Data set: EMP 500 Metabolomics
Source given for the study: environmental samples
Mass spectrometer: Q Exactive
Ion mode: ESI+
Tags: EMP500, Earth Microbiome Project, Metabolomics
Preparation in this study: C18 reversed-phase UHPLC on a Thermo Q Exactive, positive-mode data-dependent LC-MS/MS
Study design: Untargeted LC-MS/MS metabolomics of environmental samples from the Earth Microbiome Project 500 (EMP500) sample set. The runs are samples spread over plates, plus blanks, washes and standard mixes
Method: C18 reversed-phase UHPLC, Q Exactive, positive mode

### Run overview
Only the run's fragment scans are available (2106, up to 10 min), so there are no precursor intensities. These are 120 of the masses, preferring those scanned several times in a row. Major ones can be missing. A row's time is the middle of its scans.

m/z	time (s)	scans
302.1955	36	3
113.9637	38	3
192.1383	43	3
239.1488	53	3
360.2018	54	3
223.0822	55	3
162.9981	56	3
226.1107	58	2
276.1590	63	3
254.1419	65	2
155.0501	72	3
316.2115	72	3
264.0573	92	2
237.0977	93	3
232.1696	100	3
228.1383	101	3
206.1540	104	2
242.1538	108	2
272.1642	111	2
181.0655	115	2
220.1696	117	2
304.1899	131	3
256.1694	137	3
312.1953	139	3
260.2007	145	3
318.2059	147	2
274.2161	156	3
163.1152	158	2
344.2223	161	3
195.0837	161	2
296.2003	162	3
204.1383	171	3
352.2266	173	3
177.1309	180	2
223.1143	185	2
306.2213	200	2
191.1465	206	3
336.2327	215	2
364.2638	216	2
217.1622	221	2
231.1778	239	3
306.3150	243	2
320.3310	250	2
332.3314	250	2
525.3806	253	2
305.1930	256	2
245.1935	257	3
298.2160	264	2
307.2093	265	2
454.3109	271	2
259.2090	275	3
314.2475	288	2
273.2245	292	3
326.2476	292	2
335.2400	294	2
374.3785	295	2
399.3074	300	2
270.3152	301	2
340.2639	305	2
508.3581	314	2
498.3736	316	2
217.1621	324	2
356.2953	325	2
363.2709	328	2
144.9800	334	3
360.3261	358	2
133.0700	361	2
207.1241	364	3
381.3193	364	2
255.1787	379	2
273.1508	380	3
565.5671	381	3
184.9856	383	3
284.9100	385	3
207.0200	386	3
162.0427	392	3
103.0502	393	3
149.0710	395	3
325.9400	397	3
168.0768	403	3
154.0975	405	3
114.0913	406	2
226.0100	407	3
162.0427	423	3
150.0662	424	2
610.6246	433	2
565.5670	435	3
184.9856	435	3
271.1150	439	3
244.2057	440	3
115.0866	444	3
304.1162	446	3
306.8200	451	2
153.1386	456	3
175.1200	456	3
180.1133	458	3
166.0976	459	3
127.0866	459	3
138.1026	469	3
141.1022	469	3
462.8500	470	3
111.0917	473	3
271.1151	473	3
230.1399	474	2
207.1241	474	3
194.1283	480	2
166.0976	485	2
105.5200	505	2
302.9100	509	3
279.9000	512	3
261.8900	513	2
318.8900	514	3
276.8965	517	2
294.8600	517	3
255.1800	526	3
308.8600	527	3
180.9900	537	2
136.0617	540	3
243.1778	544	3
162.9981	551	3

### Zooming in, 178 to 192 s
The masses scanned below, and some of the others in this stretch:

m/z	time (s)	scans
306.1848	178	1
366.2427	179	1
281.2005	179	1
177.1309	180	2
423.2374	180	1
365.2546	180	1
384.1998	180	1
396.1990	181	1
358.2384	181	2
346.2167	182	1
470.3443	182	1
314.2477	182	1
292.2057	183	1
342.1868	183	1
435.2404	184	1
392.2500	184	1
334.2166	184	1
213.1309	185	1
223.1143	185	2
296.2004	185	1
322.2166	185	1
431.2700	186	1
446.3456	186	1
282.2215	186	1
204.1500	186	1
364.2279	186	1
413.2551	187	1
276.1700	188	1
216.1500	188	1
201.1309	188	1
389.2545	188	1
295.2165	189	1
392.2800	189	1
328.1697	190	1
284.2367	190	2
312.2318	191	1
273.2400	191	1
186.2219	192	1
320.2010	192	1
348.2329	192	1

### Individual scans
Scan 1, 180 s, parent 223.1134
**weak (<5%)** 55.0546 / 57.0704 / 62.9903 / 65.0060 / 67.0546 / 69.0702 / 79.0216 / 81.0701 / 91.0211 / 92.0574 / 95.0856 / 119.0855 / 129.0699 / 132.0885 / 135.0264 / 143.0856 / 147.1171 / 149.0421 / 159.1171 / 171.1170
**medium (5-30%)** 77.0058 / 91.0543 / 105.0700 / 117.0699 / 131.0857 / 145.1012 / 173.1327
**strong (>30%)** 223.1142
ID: The ion is C11H20NaOS+. This ion alone may not settle the call. Confidence 0.97.

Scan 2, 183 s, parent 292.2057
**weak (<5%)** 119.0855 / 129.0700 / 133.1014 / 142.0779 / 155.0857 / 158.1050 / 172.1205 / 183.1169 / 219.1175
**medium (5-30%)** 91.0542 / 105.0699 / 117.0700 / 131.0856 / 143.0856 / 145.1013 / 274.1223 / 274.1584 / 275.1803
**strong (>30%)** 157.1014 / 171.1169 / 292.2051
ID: Peaks explained: 275.1803 C21H23+, 171.1169 C13H15+, 157.1014 C12H13+, 145.1013 C11H13+, 143.0856 C11H11+, 131.0856 C10H11+. The ion is C21H26N+. Confidence 1.00.

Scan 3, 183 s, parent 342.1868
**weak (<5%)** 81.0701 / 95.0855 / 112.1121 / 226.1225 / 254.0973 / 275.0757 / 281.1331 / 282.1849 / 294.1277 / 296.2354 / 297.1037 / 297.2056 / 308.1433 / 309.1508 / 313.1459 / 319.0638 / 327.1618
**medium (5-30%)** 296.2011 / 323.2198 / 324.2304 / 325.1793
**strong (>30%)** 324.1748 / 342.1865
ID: Formula candidates: C24H24NO+, score 0.72. If right, neutral C24H23NO, [M+H]+. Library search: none.

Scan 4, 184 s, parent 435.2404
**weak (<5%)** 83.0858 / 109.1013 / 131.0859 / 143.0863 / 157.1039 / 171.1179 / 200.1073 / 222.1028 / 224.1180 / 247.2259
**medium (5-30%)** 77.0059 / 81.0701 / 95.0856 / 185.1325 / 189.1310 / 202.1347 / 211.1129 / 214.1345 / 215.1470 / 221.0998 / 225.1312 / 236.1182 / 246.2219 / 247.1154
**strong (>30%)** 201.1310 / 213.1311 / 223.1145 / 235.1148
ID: By mass alone: 95.0856 C7H11+, 81.0701 C6H9+. Formula: undetermined. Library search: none.

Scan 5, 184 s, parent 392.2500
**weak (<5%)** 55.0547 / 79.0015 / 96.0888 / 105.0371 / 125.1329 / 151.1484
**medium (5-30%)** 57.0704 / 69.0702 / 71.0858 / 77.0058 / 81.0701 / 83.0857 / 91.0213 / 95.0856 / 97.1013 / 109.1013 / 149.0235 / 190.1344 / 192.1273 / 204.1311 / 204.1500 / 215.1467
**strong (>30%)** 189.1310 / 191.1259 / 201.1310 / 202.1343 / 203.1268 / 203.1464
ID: By mass alone: 97.1013 C7H13+, 95.0856 C7H11+, 83.0857 C6H11+, 81.0701 C6H9+, 69.0702 C5H9+. Formula: undetermined. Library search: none.

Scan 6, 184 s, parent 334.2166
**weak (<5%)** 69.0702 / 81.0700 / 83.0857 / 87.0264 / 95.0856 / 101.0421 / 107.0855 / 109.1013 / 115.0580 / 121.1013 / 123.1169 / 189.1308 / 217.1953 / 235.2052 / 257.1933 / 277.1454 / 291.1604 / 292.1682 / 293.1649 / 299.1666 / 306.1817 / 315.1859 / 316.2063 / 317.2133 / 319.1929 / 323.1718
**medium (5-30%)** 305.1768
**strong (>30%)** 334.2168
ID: Assigned ions: 316.2063 C23H26N+, 292.1682 C20H22NO+. Best ion formula, uncertain: C23H28NO+. Confidence 0.79.

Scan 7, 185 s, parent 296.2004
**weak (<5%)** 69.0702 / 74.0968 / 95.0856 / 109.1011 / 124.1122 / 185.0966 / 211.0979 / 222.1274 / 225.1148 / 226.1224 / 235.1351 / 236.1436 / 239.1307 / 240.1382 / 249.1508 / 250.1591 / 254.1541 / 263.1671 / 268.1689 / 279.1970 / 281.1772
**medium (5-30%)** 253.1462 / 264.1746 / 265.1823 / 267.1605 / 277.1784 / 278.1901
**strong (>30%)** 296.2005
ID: Assigned ions: 278.1901 C20H24N+, 264.1746 C19H22N+, 254.1541 C17H20NO+. The ion is C20H26NO+. Confidence 0.99.

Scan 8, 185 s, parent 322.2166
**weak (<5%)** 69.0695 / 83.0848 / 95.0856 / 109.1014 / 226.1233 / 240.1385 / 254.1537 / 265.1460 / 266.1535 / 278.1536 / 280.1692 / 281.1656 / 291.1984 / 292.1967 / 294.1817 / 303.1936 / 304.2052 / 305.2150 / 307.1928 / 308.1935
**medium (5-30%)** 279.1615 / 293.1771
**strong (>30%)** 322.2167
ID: Assigned ions: 304.2052 C22H26N+, 280.1692 C19H22NO+, 266.1535 C18H20NO+, 254.1537 C17H20NO+, 240.1385 C16H18NO+, 226.1233 C15H16NO+. Likely formula C22H27NO ([M+H]+, ion C22H28NO+). Confidence 0.85.

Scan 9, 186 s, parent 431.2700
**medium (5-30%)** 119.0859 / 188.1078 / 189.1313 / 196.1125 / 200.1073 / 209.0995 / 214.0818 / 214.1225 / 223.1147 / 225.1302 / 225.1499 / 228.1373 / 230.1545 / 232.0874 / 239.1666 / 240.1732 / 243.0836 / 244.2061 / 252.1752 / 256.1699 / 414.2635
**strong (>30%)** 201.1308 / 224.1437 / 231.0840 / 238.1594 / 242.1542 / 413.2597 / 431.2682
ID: Losses from the precursor: H2O to 413.2597. Peaks explained: 413.2597 C28H33N2O+, 238.1594 C17H20N+. Best ion formula, uncertain: C28H35N2O2+. Confidence 0.67.

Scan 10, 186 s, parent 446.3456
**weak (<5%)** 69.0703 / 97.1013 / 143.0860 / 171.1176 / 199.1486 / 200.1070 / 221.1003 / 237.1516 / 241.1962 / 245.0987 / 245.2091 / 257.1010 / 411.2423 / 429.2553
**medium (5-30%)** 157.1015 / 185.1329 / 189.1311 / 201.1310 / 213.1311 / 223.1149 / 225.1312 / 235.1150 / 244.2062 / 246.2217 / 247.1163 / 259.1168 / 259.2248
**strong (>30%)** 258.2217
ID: By mass alone: 157.1015 C12H13+. Formula candidates: C28H48NOS+, score 0.33. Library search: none.

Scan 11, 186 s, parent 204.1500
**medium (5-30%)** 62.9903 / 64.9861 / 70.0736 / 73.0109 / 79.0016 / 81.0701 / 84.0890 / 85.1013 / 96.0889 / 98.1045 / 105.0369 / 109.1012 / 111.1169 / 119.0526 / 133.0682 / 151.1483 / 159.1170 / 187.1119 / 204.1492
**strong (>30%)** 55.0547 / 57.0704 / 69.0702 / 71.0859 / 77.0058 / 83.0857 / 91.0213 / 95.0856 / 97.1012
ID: Likely formula C11H22OS ([M+H]+, ion C11H23OS+). What was isolated is the M+1 isotope of that ion. Confidence 0.70.

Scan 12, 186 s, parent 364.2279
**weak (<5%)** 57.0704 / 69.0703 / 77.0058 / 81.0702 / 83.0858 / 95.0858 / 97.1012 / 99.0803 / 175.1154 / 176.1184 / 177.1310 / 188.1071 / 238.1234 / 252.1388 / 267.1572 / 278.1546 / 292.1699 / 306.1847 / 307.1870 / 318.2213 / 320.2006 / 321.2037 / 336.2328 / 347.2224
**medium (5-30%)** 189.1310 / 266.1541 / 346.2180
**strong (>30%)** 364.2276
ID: Losses from the precursor: H2O to 346.2180. By mass alone: 95.0858 C7H11+, 83.0858 C6H11+, 81.0702 C6H9+, 69.0703 C5H9+, 57.0704 C4H9+. Formula: undetermined. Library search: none.

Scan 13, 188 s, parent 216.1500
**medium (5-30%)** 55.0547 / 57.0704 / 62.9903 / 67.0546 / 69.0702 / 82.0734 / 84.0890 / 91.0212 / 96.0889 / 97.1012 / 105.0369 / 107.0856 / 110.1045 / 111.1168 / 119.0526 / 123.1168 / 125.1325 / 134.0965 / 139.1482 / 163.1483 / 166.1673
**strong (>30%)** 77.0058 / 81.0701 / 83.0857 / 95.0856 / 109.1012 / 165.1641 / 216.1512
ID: Likely formula C12H22OS ([M+H]+, ion C12H23OS+). What was isolated is the M+1 isotope of that ion. Confidence 0.86.

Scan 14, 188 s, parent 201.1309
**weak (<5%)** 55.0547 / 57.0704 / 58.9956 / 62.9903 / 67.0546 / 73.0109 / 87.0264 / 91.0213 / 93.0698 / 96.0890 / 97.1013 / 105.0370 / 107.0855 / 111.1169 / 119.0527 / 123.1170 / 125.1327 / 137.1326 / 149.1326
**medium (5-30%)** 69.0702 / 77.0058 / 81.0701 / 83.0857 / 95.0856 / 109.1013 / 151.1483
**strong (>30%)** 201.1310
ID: Assigned product ions: 109.1013 C8H13+, 95.0856 C7H11+, 81.0701 C6H9+, 77.0058 C2H5OS+. The ion is C11H21OS+. Confidence 0.95.

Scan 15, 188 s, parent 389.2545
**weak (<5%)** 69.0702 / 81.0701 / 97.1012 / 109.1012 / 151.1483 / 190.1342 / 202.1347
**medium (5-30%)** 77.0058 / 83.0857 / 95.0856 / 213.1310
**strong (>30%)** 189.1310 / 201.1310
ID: By mass alone: 95.0856 C7H11+, 83.0857 C6H11+. Formula candidates: C21H41O2S2+, score 0.27. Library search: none.

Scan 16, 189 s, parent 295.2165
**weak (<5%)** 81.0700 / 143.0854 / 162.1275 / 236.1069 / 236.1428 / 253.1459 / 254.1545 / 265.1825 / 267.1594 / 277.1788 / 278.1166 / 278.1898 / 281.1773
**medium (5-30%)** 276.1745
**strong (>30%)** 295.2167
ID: Losses from the precursor: NH3 to 278.1898. By mass alone: 162.1275 C11H16N+, 143.0854 C11H11+, 81.0700 C6H9+. Formula: undetermined. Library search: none.

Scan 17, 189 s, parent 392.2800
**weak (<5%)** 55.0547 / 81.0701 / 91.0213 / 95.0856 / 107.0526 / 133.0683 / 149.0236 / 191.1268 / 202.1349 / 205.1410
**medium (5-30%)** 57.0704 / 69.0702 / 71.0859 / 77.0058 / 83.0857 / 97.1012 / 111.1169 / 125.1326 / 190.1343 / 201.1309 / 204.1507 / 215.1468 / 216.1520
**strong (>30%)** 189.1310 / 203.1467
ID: Assigned ions: 97.1012 C7H13+, 83.0857 C6H11+. Best ion formula, uncertain: C23H38NO4+. Some main peaks are unassigned, so the spectrum may be mixed.

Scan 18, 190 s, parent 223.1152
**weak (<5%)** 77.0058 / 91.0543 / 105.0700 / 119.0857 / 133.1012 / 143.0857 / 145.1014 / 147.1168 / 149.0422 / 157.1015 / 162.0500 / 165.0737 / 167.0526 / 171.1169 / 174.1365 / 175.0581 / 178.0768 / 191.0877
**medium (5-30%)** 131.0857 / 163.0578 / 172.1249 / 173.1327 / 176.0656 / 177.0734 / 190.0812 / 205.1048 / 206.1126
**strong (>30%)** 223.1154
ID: Losses from the precursor: H2O to 205.1048, C2H6O to 177.0734. Assigned product ions: 205.1048 C13H17S+, 177.0734 C11H13S+, 173.1327 C13H17+, 163.0578 C10H11S+. Likely formula C13H18OS ([M+H]+, ion C13H19OS+). Confidence 0.76.

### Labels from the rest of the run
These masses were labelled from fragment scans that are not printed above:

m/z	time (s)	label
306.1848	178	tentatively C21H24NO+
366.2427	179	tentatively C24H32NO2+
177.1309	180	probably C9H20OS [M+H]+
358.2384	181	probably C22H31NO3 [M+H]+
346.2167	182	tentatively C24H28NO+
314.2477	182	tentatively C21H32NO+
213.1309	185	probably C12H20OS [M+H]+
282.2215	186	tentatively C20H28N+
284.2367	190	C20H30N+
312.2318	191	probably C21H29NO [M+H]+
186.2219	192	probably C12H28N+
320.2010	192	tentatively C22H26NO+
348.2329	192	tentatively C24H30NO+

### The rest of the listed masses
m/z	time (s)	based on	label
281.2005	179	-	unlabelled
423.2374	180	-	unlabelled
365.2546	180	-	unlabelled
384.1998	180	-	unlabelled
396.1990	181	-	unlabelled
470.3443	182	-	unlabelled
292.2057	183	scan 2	C21H26N+
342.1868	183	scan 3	unlabelled
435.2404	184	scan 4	unlabelled
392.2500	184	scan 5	unlabelled
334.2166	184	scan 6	tentatively C23H28NO+
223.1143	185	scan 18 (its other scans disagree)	probably C13H18OS [M+H]+
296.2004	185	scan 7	C20H26NO+
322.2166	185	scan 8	probably C22H27NO [M+H]+
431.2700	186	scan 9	tentatively C28H35N2O2+
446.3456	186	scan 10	unlabelled
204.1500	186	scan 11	perhaps an isotope peak of C11H23OS+
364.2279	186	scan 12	unlabelled
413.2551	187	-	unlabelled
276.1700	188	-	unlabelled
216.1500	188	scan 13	perhaps an isotope peak of C12H23OS+
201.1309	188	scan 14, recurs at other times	C11H21OS+ (perhaps background, or a peak's tail)
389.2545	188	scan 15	unlabelled
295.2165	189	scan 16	unlabelled
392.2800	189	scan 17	tentatively C23H38NO4+ (the spectrum may be mixed)
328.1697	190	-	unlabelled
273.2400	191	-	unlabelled